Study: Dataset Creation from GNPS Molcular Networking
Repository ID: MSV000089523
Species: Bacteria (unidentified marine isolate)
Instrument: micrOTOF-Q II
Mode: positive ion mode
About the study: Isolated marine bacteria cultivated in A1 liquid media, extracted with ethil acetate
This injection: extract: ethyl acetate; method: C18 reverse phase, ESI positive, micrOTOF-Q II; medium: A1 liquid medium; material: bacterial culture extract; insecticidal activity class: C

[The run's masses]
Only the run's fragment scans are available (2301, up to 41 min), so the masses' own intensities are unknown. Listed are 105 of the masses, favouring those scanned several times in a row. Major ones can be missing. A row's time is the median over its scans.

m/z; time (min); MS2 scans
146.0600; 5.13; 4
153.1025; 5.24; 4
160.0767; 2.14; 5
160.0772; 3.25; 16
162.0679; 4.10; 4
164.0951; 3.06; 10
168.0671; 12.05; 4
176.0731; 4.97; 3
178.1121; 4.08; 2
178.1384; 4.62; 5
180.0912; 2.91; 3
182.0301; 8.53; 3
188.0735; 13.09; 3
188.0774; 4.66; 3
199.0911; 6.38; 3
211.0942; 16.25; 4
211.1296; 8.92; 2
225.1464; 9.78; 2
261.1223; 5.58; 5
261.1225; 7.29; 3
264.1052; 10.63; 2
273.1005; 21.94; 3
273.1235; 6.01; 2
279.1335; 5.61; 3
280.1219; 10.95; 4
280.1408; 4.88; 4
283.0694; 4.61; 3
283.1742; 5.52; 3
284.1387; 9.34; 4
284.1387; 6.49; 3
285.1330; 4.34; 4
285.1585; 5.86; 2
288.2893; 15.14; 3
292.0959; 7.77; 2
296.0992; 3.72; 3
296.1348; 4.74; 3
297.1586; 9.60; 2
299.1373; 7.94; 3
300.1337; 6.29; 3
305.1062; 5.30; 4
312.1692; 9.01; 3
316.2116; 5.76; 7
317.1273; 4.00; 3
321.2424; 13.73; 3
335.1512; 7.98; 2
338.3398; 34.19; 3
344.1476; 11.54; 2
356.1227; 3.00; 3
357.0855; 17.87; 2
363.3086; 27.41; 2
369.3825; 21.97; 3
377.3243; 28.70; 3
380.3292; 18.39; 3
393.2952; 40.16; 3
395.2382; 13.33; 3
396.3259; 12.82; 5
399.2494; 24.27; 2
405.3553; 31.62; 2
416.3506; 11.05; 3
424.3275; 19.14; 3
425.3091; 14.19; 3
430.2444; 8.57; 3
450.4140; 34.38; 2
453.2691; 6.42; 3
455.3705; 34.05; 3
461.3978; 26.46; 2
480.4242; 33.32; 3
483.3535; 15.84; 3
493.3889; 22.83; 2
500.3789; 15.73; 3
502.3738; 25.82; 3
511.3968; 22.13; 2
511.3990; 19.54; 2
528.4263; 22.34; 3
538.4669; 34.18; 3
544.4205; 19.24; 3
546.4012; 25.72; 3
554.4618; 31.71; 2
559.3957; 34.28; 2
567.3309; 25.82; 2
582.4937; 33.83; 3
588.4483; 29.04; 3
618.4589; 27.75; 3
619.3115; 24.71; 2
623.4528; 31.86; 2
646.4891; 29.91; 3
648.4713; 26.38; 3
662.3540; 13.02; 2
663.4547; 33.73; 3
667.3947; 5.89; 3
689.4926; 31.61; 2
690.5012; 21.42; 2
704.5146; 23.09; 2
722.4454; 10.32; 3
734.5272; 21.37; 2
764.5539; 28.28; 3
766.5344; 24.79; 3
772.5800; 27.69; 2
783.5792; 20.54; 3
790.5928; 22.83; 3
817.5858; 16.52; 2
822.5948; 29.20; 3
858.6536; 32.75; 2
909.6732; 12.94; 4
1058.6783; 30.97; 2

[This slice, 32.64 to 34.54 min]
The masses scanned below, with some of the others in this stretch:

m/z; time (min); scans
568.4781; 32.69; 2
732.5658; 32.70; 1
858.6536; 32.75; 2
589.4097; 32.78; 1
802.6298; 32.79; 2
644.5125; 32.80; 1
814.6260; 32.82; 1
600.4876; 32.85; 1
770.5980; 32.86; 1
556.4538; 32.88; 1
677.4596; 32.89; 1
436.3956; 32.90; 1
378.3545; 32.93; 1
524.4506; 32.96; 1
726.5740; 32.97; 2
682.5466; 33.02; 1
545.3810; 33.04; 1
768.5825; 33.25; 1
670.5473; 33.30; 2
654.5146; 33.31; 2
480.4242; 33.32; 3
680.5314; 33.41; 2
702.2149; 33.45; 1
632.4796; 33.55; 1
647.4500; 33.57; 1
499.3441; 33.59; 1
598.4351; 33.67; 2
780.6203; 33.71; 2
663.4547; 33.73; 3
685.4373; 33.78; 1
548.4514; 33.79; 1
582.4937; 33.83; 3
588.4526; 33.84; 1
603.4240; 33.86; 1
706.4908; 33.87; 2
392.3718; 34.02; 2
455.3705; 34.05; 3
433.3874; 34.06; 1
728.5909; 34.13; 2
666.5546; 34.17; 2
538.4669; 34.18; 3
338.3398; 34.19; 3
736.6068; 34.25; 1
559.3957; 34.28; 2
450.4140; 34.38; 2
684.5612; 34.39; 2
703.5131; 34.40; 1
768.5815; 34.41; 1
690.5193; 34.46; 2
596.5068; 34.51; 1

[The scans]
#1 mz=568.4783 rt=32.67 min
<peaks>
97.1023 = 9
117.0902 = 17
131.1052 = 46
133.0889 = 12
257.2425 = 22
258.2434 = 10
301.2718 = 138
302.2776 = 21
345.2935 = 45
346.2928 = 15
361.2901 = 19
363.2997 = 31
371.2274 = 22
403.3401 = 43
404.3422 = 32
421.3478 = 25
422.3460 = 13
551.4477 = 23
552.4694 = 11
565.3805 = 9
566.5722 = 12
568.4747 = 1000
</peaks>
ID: Ion formula probably C30H66NO8+. Likely class: Organooxygen compounds.
Fragment ions:
97.1023: C7H13+
117.0902: C6H13O2+
131.1052: C7H15O2+
301.2718: C18H37O3+
421.3478: C23H49O6+
422.3460: C22H48NO6+
551.4477: C30H63O8+ (loss of NH3)
568.4747: C30H66NO8+ (precursor)

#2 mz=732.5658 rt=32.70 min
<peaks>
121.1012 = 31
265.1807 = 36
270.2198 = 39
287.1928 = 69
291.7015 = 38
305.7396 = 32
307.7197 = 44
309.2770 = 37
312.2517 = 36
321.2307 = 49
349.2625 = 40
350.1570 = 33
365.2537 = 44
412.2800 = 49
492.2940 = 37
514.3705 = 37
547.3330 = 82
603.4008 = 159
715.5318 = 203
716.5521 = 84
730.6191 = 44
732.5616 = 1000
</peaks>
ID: Mass differences fit NH3 to 715.5318. By mass alone: 121.1012 C9H13+.

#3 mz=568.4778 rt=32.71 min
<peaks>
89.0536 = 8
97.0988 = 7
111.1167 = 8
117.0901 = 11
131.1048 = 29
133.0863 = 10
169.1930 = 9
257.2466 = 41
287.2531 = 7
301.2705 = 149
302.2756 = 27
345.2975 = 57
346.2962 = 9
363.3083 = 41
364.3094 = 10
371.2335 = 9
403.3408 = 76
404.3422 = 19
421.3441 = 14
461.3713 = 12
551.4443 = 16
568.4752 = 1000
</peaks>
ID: Ion C30H66NO8+, likely [M+NH4]+ of C30H62O8; structure open. Likely class: Organooxygen compounds.
Fragment ions:
97.0988: C7H13+
111.1167: C8H15+
117.0901: C6H13O2+
131.1048: C7H15O2+
169.1930: C12H25+
257.2466: C16H33O2+
301.2705: C18H37O3+
363.3083: C20H43O5+
551.4443: C30H63O8+ (loss of NH3)
568.4752: C30H66NO8+ (precursor)

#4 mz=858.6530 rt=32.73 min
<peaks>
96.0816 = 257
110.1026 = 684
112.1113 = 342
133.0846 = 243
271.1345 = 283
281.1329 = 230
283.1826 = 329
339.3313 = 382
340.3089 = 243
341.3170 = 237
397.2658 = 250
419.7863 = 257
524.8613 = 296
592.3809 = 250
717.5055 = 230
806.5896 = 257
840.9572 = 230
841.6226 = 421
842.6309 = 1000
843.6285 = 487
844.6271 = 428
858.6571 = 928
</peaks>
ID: Mass differences fit NH3 to 841.6226. By mass alone: 112.1113 C7H14N+, 96.0816 C6H10N+.

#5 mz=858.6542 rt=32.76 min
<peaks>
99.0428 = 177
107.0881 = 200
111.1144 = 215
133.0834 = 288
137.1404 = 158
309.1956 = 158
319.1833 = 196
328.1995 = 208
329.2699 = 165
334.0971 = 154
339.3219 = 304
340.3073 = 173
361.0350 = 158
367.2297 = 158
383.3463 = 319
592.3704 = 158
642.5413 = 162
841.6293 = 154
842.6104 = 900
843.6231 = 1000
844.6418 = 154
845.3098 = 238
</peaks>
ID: Mass differences fit NH3 to 841.6293. By mass alone: 111.1144 C8H15+.

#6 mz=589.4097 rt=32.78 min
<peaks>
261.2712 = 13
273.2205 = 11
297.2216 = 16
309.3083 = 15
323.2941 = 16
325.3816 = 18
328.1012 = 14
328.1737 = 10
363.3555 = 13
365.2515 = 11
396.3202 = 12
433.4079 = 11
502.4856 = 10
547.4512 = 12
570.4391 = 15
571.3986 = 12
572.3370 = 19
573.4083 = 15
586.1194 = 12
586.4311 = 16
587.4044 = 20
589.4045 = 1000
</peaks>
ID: Ion formula probably C30H62KO8+. This ion alone may not settle the call.

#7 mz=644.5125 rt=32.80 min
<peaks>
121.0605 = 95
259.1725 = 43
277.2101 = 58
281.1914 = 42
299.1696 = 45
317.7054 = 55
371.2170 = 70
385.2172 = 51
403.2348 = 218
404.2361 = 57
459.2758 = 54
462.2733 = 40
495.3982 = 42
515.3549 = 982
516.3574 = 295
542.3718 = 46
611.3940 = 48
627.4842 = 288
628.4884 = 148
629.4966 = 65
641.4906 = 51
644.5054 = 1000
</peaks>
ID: Mass differences fit NH3 to 627.4842.

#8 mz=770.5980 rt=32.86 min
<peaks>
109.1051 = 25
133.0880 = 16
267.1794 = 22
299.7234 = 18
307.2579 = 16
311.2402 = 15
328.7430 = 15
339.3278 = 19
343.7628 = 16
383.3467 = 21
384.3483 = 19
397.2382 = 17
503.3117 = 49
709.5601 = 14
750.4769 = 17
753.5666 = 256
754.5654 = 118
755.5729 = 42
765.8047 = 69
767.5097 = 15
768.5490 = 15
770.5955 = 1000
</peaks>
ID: Ion formula probably C40H84NO12+. A better scan would help confirm this.
Fragment ions:
267.1794: C12H27O6+
339.3278: C22H43O2+
383.3467: C24H47O3+
384.3483: C23H46NO3+
753.5666: C40H81O12+ (loss of NH3)
754.5654: C39H80NO12+ (loss of CH4)
770.5955: C40H84NO12+ (precursor)

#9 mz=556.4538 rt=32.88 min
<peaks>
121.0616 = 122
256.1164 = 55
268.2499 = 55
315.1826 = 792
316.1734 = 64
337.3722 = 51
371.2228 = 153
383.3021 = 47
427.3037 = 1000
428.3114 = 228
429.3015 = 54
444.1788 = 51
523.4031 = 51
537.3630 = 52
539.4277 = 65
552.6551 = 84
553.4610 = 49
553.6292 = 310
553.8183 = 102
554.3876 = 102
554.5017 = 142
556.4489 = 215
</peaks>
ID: The ion is C32H62NO6+. A better scan would help confirm this.

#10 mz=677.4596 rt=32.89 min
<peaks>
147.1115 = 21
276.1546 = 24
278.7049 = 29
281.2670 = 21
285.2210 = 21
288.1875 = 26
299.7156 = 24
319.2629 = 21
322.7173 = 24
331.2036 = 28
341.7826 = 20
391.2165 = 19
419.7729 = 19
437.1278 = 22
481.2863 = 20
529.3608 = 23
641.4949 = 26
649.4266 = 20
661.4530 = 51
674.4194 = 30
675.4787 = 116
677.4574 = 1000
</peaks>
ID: Ion formula probably C34H70KO10+. This ion alone may not settle the call.

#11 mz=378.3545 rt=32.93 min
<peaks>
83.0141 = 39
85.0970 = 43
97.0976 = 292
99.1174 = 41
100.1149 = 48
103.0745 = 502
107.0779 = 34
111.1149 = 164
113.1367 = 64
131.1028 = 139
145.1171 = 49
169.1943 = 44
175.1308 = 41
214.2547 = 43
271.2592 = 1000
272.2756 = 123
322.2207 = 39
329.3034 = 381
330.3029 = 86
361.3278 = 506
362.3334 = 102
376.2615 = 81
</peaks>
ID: Ion C21H48NO4+, likely [M+NH4]+ of C21H44O4; structure open.

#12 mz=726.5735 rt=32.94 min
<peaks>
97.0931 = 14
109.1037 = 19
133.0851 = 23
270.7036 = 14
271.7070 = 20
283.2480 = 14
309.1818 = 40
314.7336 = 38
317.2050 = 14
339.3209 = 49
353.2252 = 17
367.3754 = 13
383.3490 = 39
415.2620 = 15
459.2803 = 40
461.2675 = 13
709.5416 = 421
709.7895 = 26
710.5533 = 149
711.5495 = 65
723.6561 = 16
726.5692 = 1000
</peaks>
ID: Ion C38H80NO11+, likely [M+NH4]+ of C38H76O11; structure open.
Ranked candidates for C38H76O11 [M+NH4]+:
CCCCCCCCC=CCCCCCCCCOCCOCCOCCOCCOCCOCCOCCOCCOCCOCCO, p=53%
other, p=47%
Fragment ions:
309.1818: C21H25O2+
339.3209: C22H43O2+
383.3490: C24H47O3+
459.2803: C20H43O11+
709.5416: C38H77O11+ (loss of NH3)
726.5692: C38H80NO11+ (precursor)

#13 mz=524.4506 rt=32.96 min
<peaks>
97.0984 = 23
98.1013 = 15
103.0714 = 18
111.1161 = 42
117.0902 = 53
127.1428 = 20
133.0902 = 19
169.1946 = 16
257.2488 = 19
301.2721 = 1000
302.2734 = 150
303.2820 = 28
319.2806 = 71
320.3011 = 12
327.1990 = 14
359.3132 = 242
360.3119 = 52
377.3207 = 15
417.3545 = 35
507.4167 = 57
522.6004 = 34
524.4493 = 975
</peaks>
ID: Ion formula probably C28H62NO7+. Much of the strong signal is not assigned to this ion.

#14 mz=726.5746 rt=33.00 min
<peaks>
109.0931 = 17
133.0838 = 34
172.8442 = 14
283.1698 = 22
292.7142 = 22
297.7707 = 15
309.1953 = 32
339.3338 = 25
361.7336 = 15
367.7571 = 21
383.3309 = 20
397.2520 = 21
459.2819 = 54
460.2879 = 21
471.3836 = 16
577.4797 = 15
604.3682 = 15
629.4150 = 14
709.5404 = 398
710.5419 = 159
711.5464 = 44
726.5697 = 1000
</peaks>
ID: Ion formula probably C38H80NO11+.
Fragment ions:
283.1698: C19H23O2+
383.3309: C27H43O+
459.2819: C20H43O11+
709.5404: C38H77O11+ (loss of NH3)
726.5697: C38H80NO11+ (precursor)

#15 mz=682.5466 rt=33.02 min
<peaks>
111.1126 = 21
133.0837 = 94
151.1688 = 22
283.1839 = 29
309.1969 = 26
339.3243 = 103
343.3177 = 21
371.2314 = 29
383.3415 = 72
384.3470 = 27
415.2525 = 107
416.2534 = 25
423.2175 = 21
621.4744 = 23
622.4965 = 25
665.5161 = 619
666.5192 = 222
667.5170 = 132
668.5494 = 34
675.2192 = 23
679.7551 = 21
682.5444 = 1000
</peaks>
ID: Ion formula probably C36H76NO10+.
Fragment ions:
339.3243: C22H43O2+
415.2525: C18H39O10+
665.5161: C36H73O10+ (loss of NH3)
682.5444: C36H76NO10+ (precursor)

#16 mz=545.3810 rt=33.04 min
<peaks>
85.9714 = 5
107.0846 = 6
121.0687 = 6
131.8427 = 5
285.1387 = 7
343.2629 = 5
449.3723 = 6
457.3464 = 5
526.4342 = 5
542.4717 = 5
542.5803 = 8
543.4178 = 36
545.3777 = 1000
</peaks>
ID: Ion formula probably C28H58KO7+. This ion alone may not settle the call.

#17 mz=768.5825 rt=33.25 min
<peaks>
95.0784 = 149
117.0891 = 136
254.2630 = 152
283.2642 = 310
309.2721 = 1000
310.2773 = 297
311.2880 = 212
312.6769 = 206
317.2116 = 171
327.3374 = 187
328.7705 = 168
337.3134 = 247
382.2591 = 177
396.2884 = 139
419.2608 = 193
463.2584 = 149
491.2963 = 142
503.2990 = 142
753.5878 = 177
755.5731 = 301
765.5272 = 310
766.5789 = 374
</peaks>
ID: Ion formula probably C40H82NO12+. This ion alone may not settle the call.

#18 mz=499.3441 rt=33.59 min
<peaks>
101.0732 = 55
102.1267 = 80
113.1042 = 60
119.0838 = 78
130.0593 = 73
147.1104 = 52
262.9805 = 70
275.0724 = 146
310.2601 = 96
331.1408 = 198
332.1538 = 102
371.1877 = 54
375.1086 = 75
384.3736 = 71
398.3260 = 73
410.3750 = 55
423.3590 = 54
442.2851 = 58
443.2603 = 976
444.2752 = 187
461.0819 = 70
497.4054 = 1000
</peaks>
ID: By mass alone: 147.1104 C6H15N2O2+, 102.1267 C6H16N+.

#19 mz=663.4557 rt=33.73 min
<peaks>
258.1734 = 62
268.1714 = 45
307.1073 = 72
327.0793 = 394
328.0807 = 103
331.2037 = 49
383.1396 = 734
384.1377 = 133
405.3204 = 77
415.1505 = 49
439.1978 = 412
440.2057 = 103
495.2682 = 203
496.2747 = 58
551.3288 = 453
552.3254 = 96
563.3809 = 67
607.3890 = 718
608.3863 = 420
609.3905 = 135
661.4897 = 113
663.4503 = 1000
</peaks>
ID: Tentative: Tris(2,4-di-tert-butylphenyl)phosphate (C42H63O4P, [M+H]+), CC(C)(C)c1ccc(OP(=O)(Oc2ccc(C(C)(C)C)cc2C(C)(C)C)Oc2ccc(C(C)(C)C)cc2C(C)(C)C)c(C(C)(C)C)c1, or a close isomer. Class: Organic acids and derivatives / Organic phosphoric acids and derivatives.
Fragment ions:
383.1396: C22H24O4P+
495.2682: C30H40O4P+
551.3288: C34H48O4P+
607.3890: C38H56O4P+ (loss of C4H8)
663.4503: C42H64O4P+ (precursor)

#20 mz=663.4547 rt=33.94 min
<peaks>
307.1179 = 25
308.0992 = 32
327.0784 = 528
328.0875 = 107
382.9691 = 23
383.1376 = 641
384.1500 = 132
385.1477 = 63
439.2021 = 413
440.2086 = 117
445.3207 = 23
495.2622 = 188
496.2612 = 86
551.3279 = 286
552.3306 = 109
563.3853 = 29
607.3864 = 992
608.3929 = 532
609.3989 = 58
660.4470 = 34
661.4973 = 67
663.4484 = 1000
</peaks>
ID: Level 3: C42H63O4P | [M+H]+ | Tris(2,4-di-tert-butylphenyl)phosphate or isomer | CC(C)(C)c1ccc(OP(=O)(Oc2ccc(C(C)(C)C)cc2C(C)(C)C)Oc2ccc(C(C)(C)C)cc2C(C)(C)C)c(C(C)(C)C)c1. Belongs to Organic acids and derivatives / Organic phosphoric acids and derivatives.
Fragment ions:
383.1376: C22H24O4P+
439.2021: C26H32O4P+
551.3279: C34H48O4P+
607.3864: C38H56O4P+ (loss of C4H8)
663.4484: C42H64O4P+ (precursor)

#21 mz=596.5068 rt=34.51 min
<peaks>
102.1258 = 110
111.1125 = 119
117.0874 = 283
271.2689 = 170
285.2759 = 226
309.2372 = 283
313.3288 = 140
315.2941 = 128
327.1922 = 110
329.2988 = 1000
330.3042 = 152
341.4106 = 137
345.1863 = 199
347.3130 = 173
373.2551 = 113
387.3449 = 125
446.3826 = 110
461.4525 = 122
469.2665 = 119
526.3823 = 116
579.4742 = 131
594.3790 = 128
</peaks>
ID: Mass differences fit NH3 to 579.4742. By mass alone: 102.1258 C6H16N+.

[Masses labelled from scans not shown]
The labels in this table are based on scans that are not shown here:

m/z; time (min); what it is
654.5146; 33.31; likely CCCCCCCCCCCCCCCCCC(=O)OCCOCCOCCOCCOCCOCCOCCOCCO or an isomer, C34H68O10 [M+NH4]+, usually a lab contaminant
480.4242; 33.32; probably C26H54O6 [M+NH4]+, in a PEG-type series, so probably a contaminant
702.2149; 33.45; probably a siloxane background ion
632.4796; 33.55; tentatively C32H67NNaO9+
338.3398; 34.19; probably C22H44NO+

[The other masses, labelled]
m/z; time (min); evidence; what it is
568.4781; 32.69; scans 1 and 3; probably C30H62O8 [M+NH4]+, in a PEG-type series, so probably a contaminant
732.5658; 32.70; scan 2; unlabelled
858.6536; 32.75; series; likely an ethoxylated polymer, in a series 44.026 Da apart in neutral mass
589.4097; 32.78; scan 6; tentatively C30H62KO8+
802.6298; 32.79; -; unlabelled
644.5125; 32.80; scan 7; unlabelled
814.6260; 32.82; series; likely an ethoxylated polymer, in a series 44.026 Da apart in neutral mass
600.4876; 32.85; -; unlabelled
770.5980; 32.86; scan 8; tentatively C40H84NO12+, in a PEG-type series, so probably a contaminant
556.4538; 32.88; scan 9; probably C32H62NO6+
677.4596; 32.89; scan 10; tentatively C34H70KO10+
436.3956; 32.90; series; likely an ethoxylated polymer, in a series 44.026 Da apart in neutral mass
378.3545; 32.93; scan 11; probably C21H44O4 [M+NH4]+
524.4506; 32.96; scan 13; tentatively C28H62NO7+ (the spectrum may be mixed), in a PEG-type series, so probably a contaminant
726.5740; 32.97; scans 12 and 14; probably C38H76O11 [M+NH4]+, in a PEG-type series, so probably a contaminant
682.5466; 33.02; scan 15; tentatively C36H76NO10+, in a PEG-type series, so probably a contaminant
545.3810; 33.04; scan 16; tentatively C28H58KO7+
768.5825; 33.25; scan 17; tentatively C40H82NO12+
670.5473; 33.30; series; likely an ethoxylated polymer, in a series 44.026 Da apart in neutral mass
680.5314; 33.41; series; likely an ethoxylated polymer, in a series 44.026 Da apart in neutral mass
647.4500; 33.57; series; likely an ethoxylated polymer, in a series 44.026 Da apart in neutral mass
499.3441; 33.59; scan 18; unlabelled
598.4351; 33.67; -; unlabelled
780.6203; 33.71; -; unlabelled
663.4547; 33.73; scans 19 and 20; tentatively Tris(2,4-di-tert-butylphenyl)phosphate or an isomer, C42H63O4P [M+H]+, usually a lab contaminant
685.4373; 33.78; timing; probably [M+Na]+ of the molecule that gives 663.4547 (tentatively Tris(2,4-di-tert-butylphenyl)phosphate or an isomer), usually a lab contaminant
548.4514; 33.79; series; likely an ethoxylated polymer, in a series 44.026 Da apart in neutral mass
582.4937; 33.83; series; likely an ethoxylated polymer, in a series 44.026 Da apart in neutral mass
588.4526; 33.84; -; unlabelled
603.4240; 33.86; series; likely an ethoxylated polymer, in a series 44.026 Da apart in neutral mass
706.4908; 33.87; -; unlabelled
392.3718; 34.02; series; likely an ethoxylated polymer, in a series 44.026 Da apart in neutral mass
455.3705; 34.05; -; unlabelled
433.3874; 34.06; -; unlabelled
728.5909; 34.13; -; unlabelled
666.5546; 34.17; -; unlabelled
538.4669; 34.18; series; likely an ethoxylated polymer, in a series 44.026 Da apart in neutral mass
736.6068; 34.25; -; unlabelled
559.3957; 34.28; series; likely an ethoxylated polymer, in a series 44.026 Da apart in neutral mass
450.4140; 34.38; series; likely an ethoxylated polymer, in a series 44.026 Da apart in neutral mass
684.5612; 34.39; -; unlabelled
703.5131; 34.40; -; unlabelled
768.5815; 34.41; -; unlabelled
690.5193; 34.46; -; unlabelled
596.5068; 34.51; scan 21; unlabelled

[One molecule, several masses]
- At 33.73 min, 2 masses probably come from one molecule, tentatively Tris(2,4-di-tert-butylphenyl)phosphate or an isomer (C42H63O4P), usually a lab contaminant: 663.4547 [M+H]+ and 685.4373 [M+Na]+.